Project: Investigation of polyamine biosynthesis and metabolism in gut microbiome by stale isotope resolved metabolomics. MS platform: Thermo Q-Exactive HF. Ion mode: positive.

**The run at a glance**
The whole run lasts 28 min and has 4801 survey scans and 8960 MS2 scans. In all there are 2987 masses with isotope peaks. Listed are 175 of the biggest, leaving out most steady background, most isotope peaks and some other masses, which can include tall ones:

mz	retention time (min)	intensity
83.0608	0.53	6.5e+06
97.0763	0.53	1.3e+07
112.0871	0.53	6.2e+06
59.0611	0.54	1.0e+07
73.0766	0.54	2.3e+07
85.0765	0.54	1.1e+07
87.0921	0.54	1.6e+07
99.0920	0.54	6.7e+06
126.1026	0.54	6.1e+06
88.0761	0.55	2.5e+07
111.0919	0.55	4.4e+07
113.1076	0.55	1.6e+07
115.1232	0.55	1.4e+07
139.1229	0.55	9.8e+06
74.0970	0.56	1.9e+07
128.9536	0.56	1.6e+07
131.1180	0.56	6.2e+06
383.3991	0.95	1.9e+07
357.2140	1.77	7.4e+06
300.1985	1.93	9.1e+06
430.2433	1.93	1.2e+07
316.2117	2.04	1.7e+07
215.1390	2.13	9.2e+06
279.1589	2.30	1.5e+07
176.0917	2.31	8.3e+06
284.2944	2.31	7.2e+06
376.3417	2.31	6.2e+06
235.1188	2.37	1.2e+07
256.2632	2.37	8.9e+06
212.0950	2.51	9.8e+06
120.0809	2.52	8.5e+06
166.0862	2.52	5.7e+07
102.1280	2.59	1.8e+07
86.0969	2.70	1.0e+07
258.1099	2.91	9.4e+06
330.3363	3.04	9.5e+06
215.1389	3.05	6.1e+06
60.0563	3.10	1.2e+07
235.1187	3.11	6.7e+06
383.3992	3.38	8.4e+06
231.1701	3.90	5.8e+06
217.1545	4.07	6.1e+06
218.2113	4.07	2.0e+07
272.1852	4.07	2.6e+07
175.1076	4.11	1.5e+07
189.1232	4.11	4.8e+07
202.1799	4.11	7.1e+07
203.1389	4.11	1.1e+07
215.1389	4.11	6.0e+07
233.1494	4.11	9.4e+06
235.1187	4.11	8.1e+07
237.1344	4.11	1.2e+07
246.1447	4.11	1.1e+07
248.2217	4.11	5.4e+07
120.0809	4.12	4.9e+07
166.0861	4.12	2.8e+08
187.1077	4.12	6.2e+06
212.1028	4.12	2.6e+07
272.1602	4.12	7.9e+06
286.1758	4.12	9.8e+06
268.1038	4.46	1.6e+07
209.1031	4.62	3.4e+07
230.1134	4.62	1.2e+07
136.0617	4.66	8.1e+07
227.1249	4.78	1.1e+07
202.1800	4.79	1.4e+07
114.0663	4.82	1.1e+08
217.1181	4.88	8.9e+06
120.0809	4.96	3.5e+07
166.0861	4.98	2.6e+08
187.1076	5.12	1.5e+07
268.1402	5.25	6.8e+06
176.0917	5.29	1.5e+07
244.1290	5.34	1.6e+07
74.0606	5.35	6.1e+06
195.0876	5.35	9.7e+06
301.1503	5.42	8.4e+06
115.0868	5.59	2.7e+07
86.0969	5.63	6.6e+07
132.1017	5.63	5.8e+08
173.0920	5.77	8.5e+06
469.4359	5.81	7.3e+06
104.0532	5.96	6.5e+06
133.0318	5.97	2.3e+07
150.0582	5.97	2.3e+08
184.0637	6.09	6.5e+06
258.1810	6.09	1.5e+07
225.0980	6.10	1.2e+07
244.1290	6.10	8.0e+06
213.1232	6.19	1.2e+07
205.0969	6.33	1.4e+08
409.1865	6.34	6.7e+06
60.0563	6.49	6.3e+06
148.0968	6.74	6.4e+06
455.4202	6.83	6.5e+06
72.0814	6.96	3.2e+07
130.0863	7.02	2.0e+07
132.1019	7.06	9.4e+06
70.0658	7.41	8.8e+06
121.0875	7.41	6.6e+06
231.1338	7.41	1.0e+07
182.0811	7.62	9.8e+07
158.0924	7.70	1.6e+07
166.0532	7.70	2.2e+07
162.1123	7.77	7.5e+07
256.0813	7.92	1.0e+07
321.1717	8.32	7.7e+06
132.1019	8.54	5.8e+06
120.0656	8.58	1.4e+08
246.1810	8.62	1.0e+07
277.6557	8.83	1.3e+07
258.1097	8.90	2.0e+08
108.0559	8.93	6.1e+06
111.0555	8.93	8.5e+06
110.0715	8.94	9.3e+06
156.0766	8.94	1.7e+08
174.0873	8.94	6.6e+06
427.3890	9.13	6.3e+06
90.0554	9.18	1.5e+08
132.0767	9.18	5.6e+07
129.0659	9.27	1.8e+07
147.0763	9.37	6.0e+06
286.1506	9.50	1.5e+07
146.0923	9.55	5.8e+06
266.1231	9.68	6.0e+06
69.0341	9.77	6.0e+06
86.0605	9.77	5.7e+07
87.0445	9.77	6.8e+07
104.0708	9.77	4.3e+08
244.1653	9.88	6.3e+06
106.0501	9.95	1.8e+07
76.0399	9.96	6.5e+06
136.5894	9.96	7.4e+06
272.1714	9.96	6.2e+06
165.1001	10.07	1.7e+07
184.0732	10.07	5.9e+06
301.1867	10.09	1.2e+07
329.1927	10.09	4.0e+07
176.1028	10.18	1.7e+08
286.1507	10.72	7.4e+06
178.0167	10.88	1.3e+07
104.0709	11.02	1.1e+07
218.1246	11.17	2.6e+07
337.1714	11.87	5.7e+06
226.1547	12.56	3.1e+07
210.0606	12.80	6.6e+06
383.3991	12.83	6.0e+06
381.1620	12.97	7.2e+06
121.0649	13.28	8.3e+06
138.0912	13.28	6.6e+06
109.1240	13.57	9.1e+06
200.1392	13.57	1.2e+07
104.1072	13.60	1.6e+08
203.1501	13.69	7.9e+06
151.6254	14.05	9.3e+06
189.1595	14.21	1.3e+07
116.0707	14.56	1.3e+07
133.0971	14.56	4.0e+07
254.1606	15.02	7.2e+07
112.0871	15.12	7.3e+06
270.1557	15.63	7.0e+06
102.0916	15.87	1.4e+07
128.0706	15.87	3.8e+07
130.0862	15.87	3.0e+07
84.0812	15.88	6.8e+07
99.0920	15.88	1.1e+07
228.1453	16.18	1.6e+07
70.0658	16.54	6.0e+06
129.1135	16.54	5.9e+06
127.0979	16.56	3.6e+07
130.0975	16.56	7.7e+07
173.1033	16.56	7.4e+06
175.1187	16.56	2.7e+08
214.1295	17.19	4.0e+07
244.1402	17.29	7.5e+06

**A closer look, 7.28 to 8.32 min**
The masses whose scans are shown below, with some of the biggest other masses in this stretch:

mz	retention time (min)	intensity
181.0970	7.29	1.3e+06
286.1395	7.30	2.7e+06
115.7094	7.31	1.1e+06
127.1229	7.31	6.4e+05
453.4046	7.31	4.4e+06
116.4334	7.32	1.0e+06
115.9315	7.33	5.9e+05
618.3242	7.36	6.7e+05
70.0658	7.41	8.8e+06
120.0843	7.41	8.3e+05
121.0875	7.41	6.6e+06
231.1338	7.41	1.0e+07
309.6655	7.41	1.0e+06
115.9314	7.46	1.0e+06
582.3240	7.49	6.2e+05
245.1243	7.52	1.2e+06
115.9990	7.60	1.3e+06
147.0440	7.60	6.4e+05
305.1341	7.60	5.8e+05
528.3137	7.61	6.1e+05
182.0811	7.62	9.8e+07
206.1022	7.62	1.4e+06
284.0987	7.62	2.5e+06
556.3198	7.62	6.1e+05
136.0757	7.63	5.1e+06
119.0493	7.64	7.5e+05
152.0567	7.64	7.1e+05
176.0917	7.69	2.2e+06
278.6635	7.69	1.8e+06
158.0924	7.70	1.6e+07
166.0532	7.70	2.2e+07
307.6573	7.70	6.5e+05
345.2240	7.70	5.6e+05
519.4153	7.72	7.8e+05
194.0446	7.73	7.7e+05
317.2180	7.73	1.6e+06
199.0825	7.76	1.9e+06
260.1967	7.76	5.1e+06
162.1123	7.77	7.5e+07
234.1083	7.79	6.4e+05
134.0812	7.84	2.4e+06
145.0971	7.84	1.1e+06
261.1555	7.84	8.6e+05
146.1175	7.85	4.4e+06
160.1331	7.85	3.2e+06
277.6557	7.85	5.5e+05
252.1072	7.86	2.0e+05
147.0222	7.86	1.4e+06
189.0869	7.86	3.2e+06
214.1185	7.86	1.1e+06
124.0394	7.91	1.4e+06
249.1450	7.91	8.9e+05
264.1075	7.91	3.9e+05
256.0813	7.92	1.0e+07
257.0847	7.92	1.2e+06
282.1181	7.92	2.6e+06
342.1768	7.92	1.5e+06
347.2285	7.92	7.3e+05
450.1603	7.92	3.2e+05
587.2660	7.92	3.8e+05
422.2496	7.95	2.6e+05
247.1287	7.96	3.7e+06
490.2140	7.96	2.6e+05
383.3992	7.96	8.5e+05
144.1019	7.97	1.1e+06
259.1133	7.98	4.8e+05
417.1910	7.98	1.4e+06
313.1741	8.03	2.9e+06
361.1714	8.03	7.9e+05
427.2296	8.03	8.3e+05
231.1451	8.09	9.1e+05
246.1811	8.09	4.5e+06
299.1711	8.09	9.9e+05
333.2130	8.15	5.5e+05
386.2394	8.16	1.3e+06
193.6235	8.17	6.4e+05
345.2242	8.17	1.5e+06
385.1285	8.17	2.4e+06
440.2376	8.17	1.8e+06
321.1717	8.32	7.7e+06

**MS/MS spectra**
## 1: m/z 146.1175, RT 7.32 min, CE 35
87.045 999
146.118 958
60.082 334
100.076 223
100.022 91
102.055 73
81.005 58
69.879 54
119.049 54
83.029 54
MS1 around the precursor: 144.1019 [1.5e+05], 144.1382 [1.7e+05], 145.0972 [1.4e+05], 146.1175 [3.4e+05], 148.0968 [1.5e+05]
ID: Composition C7H16NO2+; not identified further. Possibly formed in the source.
Peak formulas, by exact mass:
  60.082 C3H10N+ (C4H6O2 lost)
  87.045 C4H7O2+ (C3H9N lost)
  100.076 C5H10NO+ (C2H6O lost)
  102.055 C4H8NO2+ (C3H8 lost)
  146.118 C7H16NO2+ (precursor)

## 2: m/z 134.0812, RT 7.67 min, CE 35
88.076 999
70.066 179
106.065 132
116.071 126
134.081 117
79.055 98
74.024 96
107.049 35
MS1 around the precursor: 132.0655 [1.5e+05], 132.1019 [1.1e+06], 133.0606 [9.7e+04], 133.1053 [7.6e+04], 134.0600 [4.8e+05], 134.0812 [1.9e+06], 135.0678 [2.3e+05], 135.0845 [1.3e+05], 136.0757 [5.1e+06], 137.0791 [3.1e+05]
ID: C5H12NO3+; most likely C5H11NO3 as [M+H]+. No structure assigned. Class: Carboxylic acids and derivatives.
Structure candidates for C5H11NO3 [M+H]+, most likely first:
  CCC(O)C(N)C(=O)O, p=13%
  2-Amino-4-hydroxy-3-methylbutanoic acid, CC(CO)C(N)C(=O)O, p=5%
  2-amino-4-hydroxypentanoic acid, CC(O)CC(N)C(=O)O, p=5%
  none of these, p=77%
Peak formulas, by exact mass:
  70.066 C4H8N+ (CH2O2 + H2O lost)
  74.024 C2H4NO2+ (C3H8O lost)
  88.076 C4H10NO+ (CH2O2 lost)
  116.071 C5H10NO2+ (H2O lost)
  134.081 C5H12NO3+ (precursor)

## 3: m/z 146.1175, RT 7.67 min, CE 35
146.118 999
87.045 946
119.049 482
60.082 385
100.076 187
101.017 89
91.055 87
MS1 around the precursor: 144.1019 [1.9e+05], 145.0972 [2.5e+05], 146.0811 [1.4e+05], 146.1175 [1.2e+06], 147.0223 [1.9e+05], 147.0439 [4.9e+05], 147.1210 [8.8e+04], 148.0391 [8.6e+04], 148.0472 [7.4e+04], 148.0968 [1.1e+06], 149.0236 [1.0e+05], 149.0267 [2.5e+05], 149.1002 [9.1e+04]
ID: Composition C7H16NO2+; not identified further.
Peak formulas, by exact mass:
  60.082 C3H10N+ (C4H6O2 lost)
  87.045 C4H7O2+ (C3H9N lost)
  100.076 C5H10NO+ (C2H6O lost)
  146.118 C7H16NO2+ (precursor)

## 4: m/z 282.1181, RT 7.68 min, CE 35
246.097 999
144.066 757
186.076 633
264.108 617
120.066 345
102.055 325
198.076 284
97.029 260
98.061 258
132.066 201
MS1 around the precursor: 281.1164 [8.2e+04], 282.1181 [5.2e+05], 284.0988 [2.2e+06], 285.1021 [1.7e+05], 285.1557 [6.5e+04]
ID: C10H20NO8+; most likely C10H19NO8 as [M+H]+. No structure assigned.
Structure candidates for C10H19NO8 [M+H]+, most likely first:
  CC(O)C(NCC1(O)OCC(O)C(O)C1O)C(=O)O, p=9%
  CC(O)C(NCC(=O)C(O)C(O)C(O)CO)C(=O)O, p=6%
  CC(O)C(NC(C=O)C(O)C(O)C(O)CO)C(=O)O (in silico), p=6%
  N-(1-Deoxy-1-fructosyl)threonine, CC(O)C(NCC1(O)OC(CO)C(O)C1O)C(=O)O, p=4%
  none of these, p=75%
Peak formulas, by exact mass:
  97.029 C5H5O2+
  98.061 C5H8NO+
  102.055 C4H8NO2+
  120.066 C4H10NO3+
  132.066 C5H10NO3+
  144.066 C6H10NO3+
  186.076 C8H12NO4+
  198.076 C9H12NO4+
  246.097 C10H16NO6+ (2 H2O lost)
  264.108 C10H18NO7+ (H2O lost)

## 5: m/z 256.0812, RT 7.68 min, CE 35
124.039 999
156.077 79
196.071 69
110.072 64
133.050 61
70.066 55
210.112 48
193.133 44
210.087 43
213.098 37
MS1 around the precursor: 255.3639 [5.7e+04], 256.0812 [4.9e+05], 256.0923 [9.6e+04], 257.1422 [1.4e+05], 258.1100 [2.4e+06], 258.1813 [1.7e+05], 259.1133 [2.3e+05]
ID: Composition C11H14NO6+; not identified further.
Peak formulas, by exact mass:
  70.066 C4H8N+
  124.039 C6H6NO2+
  133.050 C5H9O4+

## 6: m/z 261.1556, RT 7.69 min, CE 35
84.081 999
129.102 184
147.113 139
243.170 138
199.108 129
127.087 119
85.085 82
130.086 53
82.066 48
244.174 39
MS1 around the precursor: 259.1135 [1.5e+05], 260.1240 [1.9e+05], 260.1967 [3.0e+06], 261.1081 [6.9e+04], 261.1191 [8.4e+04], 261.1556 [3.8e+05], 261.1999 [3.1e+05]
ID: C10H21N4O4+; most likely C10H20N4O4 as [M+H]+. No structure assigned. Class: Carboxylic acids and derivatives.
Peak formulas, by exact mass:
  82.066 C5H8N+
  84.081 C5H10N+
  127.087 C6H11N2O+
  129.102 C6H13N2O+
  130.086 C6H12NO2+
  147.113 C6H15N2O2+
  199.108 C9H15N2O3+ (CH6N2O lost)

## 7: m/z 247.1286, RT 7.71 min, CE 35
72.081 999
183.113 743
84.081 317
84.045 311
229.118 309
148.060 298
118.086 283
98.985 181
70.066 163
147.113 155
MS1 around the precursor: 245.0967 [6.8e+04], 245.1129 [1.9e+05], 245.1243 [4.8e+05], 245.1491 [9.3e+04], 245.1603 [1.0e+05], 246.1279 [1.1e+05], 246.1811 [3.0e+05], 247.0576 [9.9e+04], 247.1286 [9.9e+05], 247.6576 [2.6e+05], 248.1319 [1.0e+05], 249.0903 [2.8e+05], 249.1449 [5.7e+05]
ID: Composition C10H19N2O5+; not identified further.
Peak formulas, by exact mass:
  70.066 C4H8N+
  72.081 C4H10N+
  84.045 C4H6NO+
  84.081 C5H10N+
  118.086 C5H12NO2+
  147.113 C6H15N2O2+
  148.060 C5H10NO4+ (C5H9NO lost)
  183.113 C9H15N2O2+ (CH2O2 + H2O lost)
  229.118 C10H17N2O4+ (H2O lost)

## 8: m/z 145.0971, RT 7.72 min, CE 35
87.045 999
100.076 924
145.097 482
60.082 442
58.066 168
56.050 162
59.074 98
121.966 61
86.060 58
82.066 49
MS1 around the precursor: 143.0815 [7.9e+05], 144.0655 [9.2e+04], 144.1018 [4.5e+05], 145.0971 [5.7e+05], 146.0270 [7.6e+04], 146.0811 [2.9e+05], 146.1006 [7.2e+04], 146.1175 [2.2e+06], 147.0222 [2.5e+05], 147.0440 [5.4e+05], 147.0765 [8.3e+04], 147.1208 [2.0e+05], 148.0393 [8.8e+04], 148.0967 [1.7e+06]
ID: Composition C6H13N2O2+; not identified further.
Peak formulas, by exact mass:
  56.050 C3H6N+ (C3H7NO2 lost)
  58.066 C3H8N+ (C3H5NO2 lost)
  60.082 C3H10N+ (C3H3NO2 lost)
  82.066 C5H8N+ (CH5NO2 lost)
  86.060 C4H8NO+ (C2H5NO lost)
  87.045 C4H7O2+ (C2H6N2 lost)
  100.076 C5H10NO+ (CH3NO lost)
  145.097 C6H13N2O2+ (precursor)

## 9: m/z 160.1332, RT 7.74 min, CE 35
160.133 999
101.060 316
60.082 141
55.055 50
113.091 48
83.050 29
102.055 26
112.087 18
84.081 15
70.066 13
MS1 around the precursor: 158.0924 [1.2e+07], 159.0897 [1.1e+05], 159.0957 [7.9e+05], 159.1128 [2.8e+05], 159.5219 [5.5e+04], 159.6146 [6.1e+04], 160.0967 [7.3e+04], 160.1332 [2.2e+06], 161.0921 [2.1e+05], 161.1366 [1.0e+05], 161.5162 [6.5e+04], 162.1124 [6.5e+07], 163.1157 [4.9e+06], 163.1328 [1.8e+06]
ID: Composition C8H18NO2+; not identified further. Class: Carboxylic acids and derivatives.
Peak formulas, by exact mass:
  55.055 C4H7+
  60.082 C3H10N+
  70.066 C4H8N+ (C4H10O2 lost)
  83.050 C5H7O+
  84.081 C5H10N+ (C3H8O2 lost)
  101.060 C5H9O2+ (C3H9N lost)
  102.055 C4H8NO2+ (C4H10 lost)
  160.133 C8H18NO2+ (precursor)

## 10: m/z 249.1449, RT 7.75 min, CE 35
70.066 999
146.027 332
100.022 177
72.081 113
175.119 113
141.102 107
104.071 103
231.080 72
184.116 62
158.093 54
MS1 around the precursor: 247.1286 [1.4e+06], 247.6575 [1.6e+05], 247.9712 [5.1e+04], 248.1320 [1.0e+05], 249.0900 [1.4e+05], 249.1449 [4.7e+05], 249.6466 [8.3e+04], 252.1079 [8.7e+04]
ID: Small ions: 141.102 C7H13N2O+, 104.071 C4H10NO2+, 72.081 C4H10N+, 70.066 C4H8N+. Often a marker: 70.066 (proline immonium); isomers are possible. No confident formula. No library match.

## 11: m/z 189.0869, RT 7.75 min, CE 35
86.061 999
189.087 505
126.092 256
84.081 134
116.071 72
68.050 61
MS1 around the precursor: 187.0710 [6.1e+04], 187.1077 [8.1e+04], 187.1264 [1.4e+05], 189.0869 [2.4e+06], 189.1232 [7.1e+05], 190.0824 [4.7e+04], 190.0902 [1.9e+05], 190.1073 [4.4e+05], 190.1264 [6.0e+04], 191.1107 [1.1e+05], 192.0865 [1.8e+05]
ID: Composition C7H13N2O4+; not identified further. Class: Carboxylic acids and derivatives. Possibly formed in the source.
Peak formulas, by exact mass:
  68.050 C4H6N+
  84.081 C5H10N+
  86.061 C4H8NO+
  116.071 C5H10NO2+ (C2H3NO2 lost)
  189.087 C7H13N2O4+ (precursor)

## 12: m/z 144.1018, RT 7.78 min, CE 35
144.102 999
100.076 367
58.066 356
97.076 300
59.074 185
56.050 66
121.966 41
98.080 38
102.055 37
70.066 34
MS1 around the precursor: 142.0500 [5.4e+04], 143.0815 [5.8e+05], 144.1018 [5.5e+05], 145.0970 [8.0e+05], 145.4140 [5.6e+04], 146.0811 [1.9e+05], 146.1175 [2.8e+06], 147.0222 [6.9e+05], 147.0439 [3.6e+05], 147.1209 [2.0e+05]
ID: Composition C7H14NO2+; not identified further.
Structure candidates for C7H14NO2 [M]+, most likely first:
  (2-ethenoxy-2-oxoethyl)-trimethylazanium, C=COC(=O)C[N+](C)(C)C, p=14%
  trimethyl-(2-oxooxolan-3-yl)azanium, C[N+](C)(C)C1CCOC1=O, p=10%
  CC(=O)C(=O)C[N+](C)(C)C (in silico), p=10%
  none of these, p=66%
Peak formulas, by exact mass:
  56.050 C3H6N+ (C4H8O2 lost)
  58.066 C3H8N+ (C4H6O2 lost)
  70.066 C4H8N+ (C3H6O2 lost)
  100.076 C5H10NO+ (C2H4O lost)
  102.055 C4H8NO2+ (C3H6 lost)
  144.102 C7H14NO2+ (precursor)

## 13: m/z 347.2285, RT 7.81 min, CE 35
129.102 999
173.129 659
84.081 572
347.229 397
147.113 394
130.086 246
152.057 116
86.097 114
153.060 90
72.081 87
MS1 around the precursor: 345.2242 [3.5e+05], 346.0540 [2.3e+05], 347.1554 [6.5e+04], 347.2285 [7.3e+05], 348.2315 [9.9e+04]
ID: C15H31N4O5+; most likely C15H30N4O5 as [M+H]+. No structure assigned. Class: Polypeptides.
Structure candidates for C15H30N4O5 [M+H]+, most likely first:
  isoleucylseryllysine, CCC(C)C(N)C(=O)NC(CO)C(=O)NC(CCCCN)C(=O)O, p=13%
  Leu-Ser-Lys, CC(C)CC(N)C(=O)NC(CO)C(=O)NC(CCCCN)C(=O)O, p=9%
  serylisoleucyllysine, CCC(C)C(NC(=O)C(N)CO)C(=O)NC(CCCCN)C(=O)O, p=6%
  serylleucyllysine, CC(C)CC(NC(=O)C(N)CO)C(=O)NC(CCCCN)C(=O)O, p=5%
  none of these, p=67%
Peak formulas, by exact mass:
  72.081 C4H10N+
  84.081 C5H10N+
  86.097 C5H12N+
  129.102 C6H13N2O+
  130.086 C6H12NO2+
  147.113 C6H15N2O2+
  152.057 C4H10NO5+
  173.129 C8H17N2O2+
  347.229 C15H31N4O5+ (precursor)

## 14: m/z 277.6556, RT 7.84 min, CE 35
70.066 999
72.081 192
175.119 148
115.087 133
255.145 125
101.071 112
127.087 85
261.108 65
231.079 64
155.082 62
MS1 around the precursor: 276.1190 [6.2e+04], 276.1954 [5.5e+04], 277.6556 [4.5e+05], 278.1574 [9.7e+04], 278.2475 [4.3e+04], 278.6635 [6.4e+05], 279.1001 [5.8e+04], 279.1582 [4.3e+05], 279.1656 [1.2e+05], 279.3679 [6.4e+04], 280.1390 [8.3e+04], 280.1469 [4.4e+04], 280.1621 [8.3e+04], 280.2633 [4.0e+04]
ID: Small ions: 72.081 C4H10N+, 70.066 C4H8N+. Often a marker: 70.066 (proline immonium); isomers are possible. No confident formula. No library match.

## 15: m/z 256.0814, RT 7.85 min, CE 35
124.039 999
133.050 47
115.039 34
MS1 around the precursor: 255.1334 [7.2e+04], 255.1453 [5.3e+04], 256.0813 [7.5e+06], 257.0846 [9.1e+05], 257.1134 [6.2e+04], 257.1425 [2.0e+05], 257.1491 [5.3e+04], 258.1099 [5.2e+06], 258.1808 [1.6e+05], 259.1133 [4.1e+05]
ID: [M]+ of C11H14NO6, probably ribosylnicotinic acid, O=C([O-])c1ccc[n+](C2OC(CO)C(O)C2O)c1. Class: Organooxygen compounds.
Structure candidates for C11H13NO6 [M]+, most likely first:
  ribosylnicotinic acid, O=C([O-])c1ccc[n+](C2OC(CO)C(O)C2O)c1, p=83%
  none of these, p=17%
Peak formulas, by exact mass:
  124.039 C6H6NO2+ (*[n+]1cccc(C(=O)[O-])c1)
  133.050 C5H9O4+ (*C1OC(CO)C(O)C1O)

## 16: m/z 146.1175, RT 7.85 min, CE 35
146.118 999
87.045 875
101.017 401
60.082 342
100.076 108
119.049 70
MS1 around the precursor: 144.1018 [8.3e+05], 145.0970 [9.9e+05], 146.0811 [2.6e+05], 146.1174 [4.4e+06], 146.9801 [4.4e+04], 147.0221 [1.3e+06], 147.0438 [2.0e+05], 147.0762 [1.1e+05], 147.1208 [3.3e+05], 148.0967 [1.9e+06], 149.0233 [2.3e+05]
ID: Composition C7H16NO2+; not identified further.
Peak formulas, by exact mass:
  60.082 C3H10N+ (C4H6O2 lost)
  87.045 C4H7O2+ (C3H9N lost)
  100.076 C5H10NO+ (C2H6O lost)
  146.118 C7H16NO2+ (precursor)

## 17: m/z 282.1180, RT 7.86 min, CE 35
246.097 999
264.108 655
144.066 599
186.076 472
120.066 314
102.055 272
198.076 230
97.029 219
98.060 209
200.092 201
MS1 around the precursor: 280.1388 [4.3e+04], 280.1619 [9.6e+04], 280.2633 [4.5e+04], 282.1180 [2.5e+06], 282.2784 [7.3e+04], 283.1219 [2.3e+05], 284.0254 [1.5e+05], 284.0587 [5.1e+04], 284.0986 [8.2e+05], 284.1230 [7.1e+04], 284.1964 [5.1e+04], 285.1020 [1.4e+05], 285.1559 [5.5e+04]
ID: C10H20NO8+; most likely C10H19NO8 as [M+H]+. No structure assigned.
Structure candidates for C10H19NO8 [M+H]+, most likely first:
  CC(O)C(NCC1(O)OCC(O)C(O)C1O)C(=O)O, p=9%
  CC(O)C(NCC(=O)C(O)C(O)C(O)CO)C(=O)O, p=6%
  CC(O)C(NC(C=O)C(O)C(O)C(O)CO)C(=O)O (in silico), p=6%
  N-(1-Deoxy-1-fructosyl)threonine, CC(O)C(NCC1(O)OC(CO)C(O)C1O)C(=O)O, p=4%
  none of these, p=75%
Peak formulas, by exact mass:
  97.029 C5H5O2+
  98.060 C5H8NO+
  102.055 C4H8NO2+
  120.066 C4H10NO3+
  144.066 C6H10NO3+
  186.076 C8H12NO4+
  198.076 C9H12NO4+
  200.092 C9H14NO4+
  246.097 C10H16NO6+ (2 H2O lost)
  264.108 C10H18NO7+ (H2O lost)

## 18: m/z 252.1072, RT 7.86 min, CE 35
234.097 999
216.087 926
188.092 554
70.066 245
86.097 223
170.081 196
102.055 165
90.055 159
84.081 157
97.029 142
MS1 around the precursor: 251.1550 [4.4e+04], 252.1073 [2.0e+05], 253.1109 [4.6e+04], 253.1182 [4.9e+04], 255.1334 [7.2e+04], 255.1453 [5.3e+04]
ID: C9H18NO7+; most likely C9H17NO7 as [M+H]+. No structure assigned.
Peak formulas, by exact mass:
  70.066 C4H8N+
  84.081 C5H10N+
  86.097 C5H12N+
  90.055 C3H8NO2+
  97.029 C5H5O2+
  102.055 C4H8NO2+
  170.081 C8H12NO3+
  188.092 C8H14NO4+ (CH2O2 + H2O lost)
  216.087 C9H14NO5+ (2 H2O lost)
  234.097 C9H16NO6+ (H2O lost)

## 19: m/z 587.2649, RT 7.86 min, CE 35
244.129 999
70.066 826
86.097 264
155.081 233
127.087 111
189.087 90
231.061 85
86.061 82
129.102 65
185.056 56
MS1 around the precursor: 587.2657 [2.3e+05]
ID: Best ion formula, uncertain: C24H39N6O11+.
Peak formulas, by exact mass:
  70.066 C4H8N+
  86.061 C4H8NO+
  86.097 C5H12N+
  127.087 C6H11N2O+
  129.102 C6H13N2O+
  155.081 C7H11N2O2+
  185.056 C7H9N2O4+
  189.087 C7H13N2O4+
  231.061 C8H11N2O6+
  244.129 C10H18N3O4+

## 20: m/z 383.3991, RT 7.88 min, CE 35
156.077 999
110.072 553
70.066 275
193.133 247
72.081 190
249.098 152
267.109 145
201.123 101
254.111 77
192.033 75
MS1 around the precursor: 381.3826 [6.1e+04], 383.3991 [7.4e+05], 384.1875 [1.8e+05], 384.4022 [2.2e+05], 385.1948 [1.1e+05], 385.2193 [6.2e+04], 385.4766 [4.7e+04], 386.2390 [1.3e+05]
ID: Composition C24H51N2O+; not identified further. This ion alone may not settle the call. Some main peaks are unassigned, so the spectrum may be mixed.

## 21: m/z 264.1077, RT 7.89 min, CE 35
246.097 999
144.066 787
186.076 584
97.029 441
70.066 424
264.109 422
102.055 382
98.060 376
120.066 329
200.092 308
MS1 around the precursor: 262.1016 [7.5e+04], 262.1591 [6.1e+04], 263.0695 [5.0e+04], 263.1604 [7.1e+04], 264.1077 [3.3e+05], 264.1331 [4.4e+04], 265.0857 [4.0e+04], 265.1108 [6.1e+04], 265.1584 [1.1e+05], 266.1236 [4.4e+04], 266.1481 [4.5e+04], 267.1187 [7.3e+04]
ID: This mass peaks at the same time as that of scan 4, and together they fit one molecule, C10H19NO8, as [M+H]+ there and [M+H-H2O]+ here. The ion is then C10H18NO7+.
Peak formulas, by exact mass:
  70.066 C4H8N+
  97.029 C5H5O2+
  98.060 C5H8NO+
  102.055 C4H8NO2+
  120.066 C4H10NO3+
  144.066 C6H10NO3+
  186.076 C8H12NO4+ (C2H6O3 lost)
  200.092 C9H14NO4+ (CH2O2 + H2O lost)
  246.097 C10H16NO6+ (H2O lost)
  264.109 C10H18NO7+ (precursor)

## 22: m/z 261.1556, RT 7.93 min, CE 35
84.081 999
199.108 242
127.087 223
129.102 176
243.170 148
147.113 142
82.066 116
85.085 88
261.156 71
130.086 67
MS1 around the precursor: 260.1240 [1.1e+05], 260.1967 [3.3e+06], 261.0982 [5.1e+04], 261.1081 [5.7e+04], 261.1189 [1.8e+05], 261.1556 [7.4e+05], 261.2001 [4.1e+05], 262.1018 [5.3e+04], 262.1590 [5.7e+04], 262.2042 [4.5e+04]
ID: C10H21N4O4+; most likely C10H20N4O4 as [M+H]+. No structure assigned. Class: Carboxylic acids and derivatives.
Peak formulas, by exact mass:
  82.066 C5H8N+
  84.081 C5H10N+
  127.087 C6H11N2O+
  129.102 C6H13N2O+
  130.086 C6H12NO2+
  147.113 C6H15N2O2+
  199.108 C9H15N2O3+ (CH6N2O lost)
  261.156 C10H21N4O4+ (precursor)

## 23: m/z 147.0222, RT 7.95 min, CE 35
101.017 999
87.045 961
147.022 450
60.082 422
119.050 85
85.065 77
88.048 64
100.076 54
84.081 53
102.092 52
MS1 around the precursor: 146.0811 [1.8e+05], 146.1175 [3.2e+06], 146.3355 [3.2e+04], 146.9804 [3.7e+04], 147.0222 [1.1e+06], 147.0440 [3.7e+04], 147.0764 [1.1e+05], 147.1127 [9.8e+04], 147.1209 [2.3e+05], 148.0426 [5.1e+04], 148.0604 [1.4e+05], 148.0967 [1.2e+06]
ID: Best ion formula, uncertain: C4H7N2O2S+.
Structure candidates for C4H6N2O2S [M+H]+, most likely first:
  2-Aminothiazoline-4-carboxylic acid, NC1=NC(C(=O)O)CS1, p=34%
  none of these, p=66%
Peak formulas, by exact mass:
  87.045 C4H7O2+ (N2S lost)
  101.017 C3H5N2S+ (CH2O2 lost)
  147.022 C4H7N2O2S+ (precursor)

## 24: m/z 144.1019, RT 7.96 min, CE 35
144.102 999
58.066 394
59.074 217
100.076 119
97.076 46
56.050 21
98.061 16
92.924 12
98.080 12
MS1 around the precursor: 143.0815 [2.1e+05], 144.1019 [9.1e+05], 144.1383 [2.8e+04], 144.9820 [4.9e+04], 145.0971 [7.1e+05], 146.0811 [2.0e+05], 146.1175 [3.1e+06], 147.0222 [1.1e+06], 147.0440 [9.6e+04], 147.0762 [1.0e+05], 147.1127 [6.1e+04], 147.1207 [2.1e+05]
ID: Composition C7H14NO2+; not identified further.
Structure candidates for C7H14NO2 [M]+, most likely first:
  (2-ethenoxy-2-oxoethyl)-trimethylazanium, C=COC(=O)C[N+](C)(C)C, p=14%
  trimethyl-(2-oxooxolan-3-yl)azanium, C[N+](C)(C)C1CCOC1=O, p=10%
  CC(=O)C(=O)C[N+](C)(C)C (in silico), p=10%
  none of these, p=66%
Peak formulas, by exact mass:
  56.050 C3H6N+ (C4H8O2 lost)
  58.066 C3H8N+ (C4H6O2 lost)
  98.061 C5H8NO+ (C2H6O lost)
  100.076 C5H10NO+ (C2H4O lost)
  144.102 C7H14NO2+ (precursor)

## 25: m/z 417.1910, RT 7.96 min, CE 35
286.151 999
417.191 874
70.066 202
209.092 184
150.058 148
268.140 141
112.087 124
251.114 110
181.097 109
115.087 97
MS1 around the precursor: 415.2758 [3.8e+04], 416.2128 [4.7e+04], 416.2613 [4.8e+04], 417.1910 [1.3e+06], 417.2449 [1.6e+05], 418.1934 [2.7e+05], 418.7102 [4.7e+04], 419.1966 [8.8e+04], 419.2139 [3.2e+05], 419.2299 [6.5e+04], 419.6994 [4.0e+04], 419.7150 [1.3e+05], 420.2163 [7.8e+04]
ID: [M+H-H2O]+ of C16H30N6O6S; a weak lead is Glu-Arg-Met, CSCCC(NC(=O)C(CCCN=C(N)N)NC(=O)C(N)CCC(=O)O)C(=O)O or something close to it.
Structure candidates, most likely first:
  Glu-Arg-Met, CSCCC(NC(=O)C(CCCN=C(N)N)NC(=O)C(N)CCC(=O)O)C(=O)O as [M+H-H2O]+, p=28%
  CSCCC(NC(=O)C(CCCNC(=N)N)NC(=O)C1CCC(=O)N1)C(=O)O as [M+H]+ (in silico), p=4%
  none of these, p=68%
Peak formulas, by exact mass:
  70.066 C4H8N+
  112.087 C5H10N3+
  115.087 C5H11N2O+
  150.058 C5H12NO2S+
  181.097 C9H13N2O2+
  209.092 C10H13N2O3+
  251.114 C11H15N4O3+
  268.140 C11H18N5O3+
  286.151 C11H20N5O4+
  417.191 C16H29N6O5S+ (precursor)

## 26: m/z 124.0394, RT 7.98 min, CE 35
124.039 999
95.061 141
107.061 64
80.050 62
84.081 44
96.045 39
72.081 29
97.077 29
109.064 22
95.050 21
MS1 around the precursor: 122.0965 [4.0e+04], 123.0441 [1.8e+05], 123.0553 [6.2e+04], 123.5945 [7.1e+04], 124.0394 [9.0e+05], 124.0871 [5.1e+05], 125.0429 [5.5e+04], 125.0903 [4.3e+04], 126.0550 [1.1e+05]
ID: Comes out with scan 15, which has this ion among its fragments, so it may be a piece broken off in the ion source. From this scan alone: Best ion formula, uncertain: C6H6NO2+. The call may need more than this one scan.

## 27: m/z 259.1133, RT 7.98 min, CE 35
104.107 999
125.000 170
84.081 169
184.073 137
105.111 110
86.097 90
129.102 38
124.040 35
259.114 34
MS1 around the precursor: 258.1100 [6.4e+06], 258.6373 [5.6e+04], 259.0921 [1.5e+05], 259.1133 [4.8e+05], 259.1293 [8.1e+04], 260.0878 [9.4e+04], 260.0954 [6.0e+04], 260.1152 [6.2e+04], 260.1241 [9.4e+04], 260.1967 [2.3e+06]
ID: Composition C8H21NO6P+; not identified further. Class: Glycerophospholipids. What was isolated is the M+1 isotope of that ion.

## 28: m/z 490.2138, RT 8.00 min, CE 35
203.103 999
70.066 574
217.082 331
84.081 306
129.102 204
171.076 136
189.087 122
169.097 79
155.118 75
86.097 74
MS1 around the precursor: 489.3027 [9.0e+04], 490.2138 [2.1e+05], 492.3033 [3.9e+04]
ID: C19H32N5O10+; most likely C19H31N5O10 as [M+H]+. No structure assigned. Class: Polypeptides.
Peak formulas, by exact mass:
  70.066 C4H8N+
  84.081 C5H10N+
  86.097 C5H12N+
  129.102 C6H13N2O+
  155.118 C8H15N2O+
  169.097 C8H13N2O2+
  171.076 C7H11N2O3+
  189.087 C7H13N2O4+
  203.103 C8H15N2O4+
  217.082 C8H13N2O5+

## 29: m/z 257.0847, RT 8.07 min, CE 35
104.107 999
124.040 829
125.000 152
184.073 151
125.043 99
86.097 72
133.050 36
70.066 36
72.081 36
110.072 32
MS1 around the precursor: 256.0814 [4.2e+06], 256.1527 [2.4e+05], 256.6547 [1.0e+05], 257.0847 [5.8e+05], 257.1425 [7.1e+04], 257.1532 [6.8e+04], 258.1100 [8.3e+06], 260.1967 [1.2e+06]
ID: Composition C11H14NO6+; not identified further. What was isolated is the M+1 isotope of that ion.

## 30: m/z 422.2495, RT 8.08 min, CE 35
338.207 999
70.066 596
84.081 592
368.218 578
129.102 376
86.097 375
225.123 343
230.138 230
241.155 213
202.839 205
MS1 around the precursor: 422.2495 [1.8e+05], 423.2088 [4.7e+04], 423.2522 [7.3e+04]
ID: Best ion formula, uncertain: C18H36N3O8+.
Peak formulas, by exact mass:
  70.066 C4H8N+
  84.081 C5H10N+
  86.097 C5H12N+
  129.102 C6H13N2O+
  225.123 C11H17N2O3+
  230.138 C11H20NO4+
  241.155 C12H21N2O3+
  338.207 C17H28N3O4+
  368.218 C18H30N3O5+ (3 H2O lost)

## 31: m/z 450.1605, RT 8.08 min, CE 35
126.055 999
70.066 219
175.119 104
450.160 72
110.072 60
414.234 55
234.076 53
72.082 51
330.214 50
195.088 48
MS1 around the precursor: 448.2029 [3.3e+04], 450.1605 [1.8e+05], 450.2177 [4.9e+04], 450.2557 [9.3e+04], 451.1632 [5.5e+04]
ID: C18H28NO12+; most likely C18H27NO12 as [M+H]+. No structure assigned.
Peak formulas, by exact mass:
  70.066 C4H8N+
  72.082 C4H10N+
  126.055 C6H8NO2+
  195.088 C7H15O6+
  234.076 C12H12NO4+
  450.160 C18H28NO12+ (precursor)

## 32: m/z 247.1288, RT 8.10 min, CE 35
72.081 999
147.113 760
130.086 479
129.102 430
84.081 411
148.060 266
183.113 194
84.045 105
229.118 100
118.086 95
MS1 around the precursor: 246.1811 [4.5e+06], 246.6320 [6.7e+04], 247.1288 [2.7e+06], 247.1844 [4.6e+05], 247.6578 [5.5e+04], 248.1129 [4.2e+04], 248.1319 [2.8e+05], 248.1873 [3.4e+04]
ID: C10H19N2O5+; most likely C10H18N2O5 as [M+H]+. No structure assigned. Class: Carboxylic acids and derivatives. A better scan would help confirm this.
Peak formulas, by exact mass:
  72.081 C4H10N+
  84.045 C4H6NO+
  84.081 C5H10N+
  118.086 C5H12NO2+
  129.102 C6H13N2O+
  130.086 C6H12NO2+
  147.113 C6H15N2O2+
  148.060 C5H10NO4+ (C5H9NO lost)
  183.113 C9H15N2O2+ (CH2O2 + H2O lost)
  229.118 C10H17N2O4+ (H2O lost)

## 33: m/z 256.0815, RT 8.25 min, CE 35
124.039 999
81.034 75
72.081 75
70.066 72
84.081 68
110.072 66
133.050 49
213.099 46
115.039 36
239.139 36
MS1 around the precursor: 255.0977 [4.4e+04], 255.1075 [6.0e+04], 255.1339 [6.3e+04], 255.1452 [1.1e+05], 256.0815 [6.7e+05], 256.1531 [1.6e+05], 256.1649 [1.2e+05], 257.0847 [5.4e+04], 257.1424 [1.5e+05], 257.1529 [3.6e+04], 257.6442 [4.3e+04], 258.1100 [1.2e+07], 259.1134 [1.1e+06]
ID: Composition C11H14NO6+; not identified further.
Peak formulas, by exact mass:
  70.066 C4H8N+
  72.081 C4H10N+
  81.034 C5H5O+
  84.081 C5H10N+
  124.039 C6H6NO2+
  133.050 C5H9O4+

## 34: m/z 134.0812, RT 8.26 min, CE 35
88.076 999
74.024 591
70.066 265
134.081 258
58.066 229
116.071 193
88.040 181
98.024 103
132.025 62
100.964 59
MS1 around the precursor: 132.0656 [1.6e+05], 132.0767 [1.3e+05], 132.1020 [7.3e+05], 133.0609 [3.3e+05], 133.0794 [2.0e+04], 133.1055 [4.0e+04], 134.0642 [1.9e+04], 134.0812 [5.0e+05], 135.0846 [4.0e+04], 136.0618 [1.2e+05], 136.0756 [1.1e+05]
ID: C5H12NO3+; most likely C5H11NO3 as [M+H]+. No structure assigned. Class: Carboxylic acids and derivatives.
Structure candidates for C5H11NO3 [M+H]+, most likely first:
  2-amino-4-hydroxypentanoic acid, CC(O)CC(N)C(=O)O, p=13%
  CCC(O)C(N)C(=O)O, p=4%
  2-Amino-4-hydroxy-3-methylbutanoic acid, CC(CO)C(N)C(=O)O, p=4%
  NC(CCCO)C(=O)O, p=4%
  none of these, p=75%
Peak formulas, by exact mass:
  58.066 C3H8N+ (C2H4O3 lost)
  70.066 C4H8N+ (CH2O2 + H2O lost)
  74.024 C2H4NO2+ (C3H8O lost)
  88.040 C3H6NO2+ (C2H6O lost)
  88.076 C4H10NO+ (CH2O2 lost)
  116.071 C5H10NO2+ (H2O lost)
  134.081 C5H12NO3+ (precursor)

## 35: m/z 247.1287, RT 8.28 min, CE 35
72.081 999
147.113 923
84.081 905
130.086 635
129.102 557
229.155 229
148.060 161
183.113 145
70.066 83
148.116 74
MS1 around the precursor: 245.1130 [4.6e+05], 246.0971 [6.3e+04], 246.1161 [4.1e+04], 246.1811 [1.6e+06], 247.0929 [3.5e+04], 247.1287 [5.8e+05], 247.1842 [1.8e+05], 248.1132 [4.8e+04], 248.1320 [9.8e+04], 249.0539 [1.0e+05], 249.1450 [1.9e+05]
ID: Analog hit: a known compound | NC(CCCCNC(=O)CCC(N)C(=O)O)C(=O)O | [M+H]+ | delta -29.0265 | -CH3N. So [M+H]+ of C10H18N2O5. The link is tentative.
Peak formulas, by exact mass:
  70.066 C4H8N+
  72.081 C4H10N+
  84.081 C5H10N+
  129.102 C6H13N2O+
  130.086 C6H12NO2+
  147.113 C6H15N2O2+
  148.060 C5H10NO4+ (C5H9NO lost)

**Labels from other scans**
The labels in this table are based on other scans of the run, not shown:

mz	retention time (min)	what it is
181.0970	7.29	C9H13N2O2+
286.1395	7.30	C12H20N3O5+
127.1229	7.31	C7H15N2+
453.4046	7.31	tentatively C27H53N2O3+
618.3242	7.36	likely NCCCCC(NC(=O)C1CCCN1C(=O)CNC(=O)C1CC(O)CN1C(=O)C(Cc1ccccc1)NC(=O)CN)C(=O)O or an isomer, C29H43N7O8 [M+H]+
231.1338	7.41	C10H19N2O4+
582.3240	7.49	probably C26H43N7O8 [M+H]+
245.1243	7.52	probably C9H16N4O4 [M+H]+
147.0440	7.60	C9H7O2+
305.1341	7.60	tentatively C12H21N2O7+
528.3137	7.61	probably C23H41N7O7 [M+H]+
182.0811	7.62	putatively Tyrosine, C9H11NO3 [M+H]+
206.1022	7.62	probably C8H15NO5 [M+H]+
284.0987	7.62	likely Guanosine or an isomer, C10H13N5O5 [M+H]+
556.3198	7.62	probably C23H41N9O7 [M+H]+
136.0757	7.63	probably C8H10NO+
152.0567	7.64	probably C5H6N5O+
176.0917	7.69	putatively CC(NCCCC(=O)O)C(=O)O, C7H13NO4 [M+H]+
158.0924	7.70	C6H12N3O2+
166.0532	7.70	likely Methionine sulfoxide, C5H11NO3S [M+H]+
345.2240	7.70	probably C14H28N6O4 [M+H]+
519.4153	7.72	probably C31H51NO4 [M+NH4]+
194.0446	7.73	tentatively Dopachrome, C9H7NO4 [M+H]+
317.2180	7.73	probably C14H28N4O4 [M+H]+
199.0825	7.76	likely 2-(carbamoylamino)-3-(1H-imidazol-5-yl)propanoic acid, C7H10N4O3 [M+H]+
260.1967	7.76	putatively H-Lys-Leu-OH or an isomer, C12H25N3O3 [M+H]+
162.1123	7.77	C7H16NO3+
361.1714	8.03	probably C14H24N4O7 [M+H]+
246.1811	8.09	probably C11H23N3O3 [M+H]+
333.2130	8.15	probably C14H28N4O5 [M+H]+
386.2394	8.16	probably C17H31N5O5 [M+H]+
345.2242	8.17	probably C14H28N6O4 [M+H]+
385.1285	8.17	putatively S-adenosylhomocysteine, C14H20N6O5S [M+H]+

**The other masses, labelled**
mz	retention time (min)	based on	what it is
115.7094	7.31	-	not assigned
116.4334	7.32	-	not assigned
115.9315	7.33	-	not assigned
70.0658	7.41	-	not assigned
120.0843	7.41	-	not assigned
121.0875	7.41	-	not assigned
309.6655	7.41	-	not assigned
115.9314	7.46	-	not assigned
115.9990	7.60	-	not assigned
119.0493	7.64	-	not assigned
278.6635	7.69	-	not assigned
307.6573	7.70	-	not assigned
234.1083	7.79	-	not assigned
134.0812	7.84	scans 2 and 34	probably C5H11NO3 [M+H]+
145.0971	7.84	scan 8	C6H13N2O2+
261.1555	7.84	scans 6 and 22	probably C10H20N4O4 [M+H]+
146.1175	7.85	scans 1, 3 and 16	C7H16NO2+
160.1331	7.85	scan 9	C8H18NO2+
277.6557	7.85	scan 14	not assigned
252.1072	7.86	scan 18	probably C9H17NO7 [M+H]+
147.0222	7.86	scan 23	tentatively C4H7N2O2S+
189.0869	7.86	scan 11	C7H13N2O4+
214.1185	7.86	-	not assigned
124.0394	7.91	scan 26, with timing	C6H6NO2+, probably an in-source fragment of the molecule that gives 256.0813 (likely ribosylnicotinic acid)
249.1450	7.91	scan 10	not assigned
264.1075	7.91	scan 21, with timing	probably [M+H-H2O]+ of the molecule that gives 282.1181 (C10H19NO8)
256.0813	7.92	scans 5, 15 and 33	likely ribosylnicotinic acid, C11H14NO6 [M]+
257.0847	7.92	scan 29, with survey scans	probably an isotope peak of 256.0813
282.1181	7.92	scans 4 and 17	probably C10H19NO8 [M+H]+
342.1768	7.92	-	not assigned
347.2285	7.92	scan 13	probably C15H30N4O5 [M+H]+
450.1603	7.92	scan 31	probably C18H27NO12 [M+H]+
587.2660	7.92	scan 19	tentatively C24H39N6O11+
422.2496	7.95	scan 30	tentatively C18H36N3O8+
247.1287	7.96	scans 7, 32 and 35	probably C10H18N2O5 [M+H]+
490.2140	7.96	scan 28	probably C19H31N5O10 [M+H]+
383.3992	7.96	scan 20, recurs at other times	probably C24H51N2O+ (the spectrum may be mixed) (perhaps background, or a peak's tail)
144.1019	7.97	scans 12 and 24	C7H14NO2+
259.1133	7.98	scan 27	perhaps an isotope peak of C8H21NO6P+
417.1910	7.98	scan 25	tentatively Glu-Arg-Met or an isomer, C16H30N6O6S [M+H-H2O]+
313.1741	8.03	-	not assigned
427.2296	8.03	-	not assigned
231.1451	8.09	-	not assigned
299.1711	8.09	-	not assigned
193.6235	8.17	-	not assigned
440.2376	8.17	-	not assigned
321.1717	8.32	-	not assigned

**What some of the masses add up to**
- At 7.92 min, 2 masses probably come from one molecule, likely ribosylnicotinic acid (C11H14NO6): 256.0813 [M]+ and 124.0394 fragment.
- At 7.92 min, 2 masses probably come from one molecule, C10H19NO8: 282.1181 [M+H]+ and 264.1075 [M+H-H2O]+.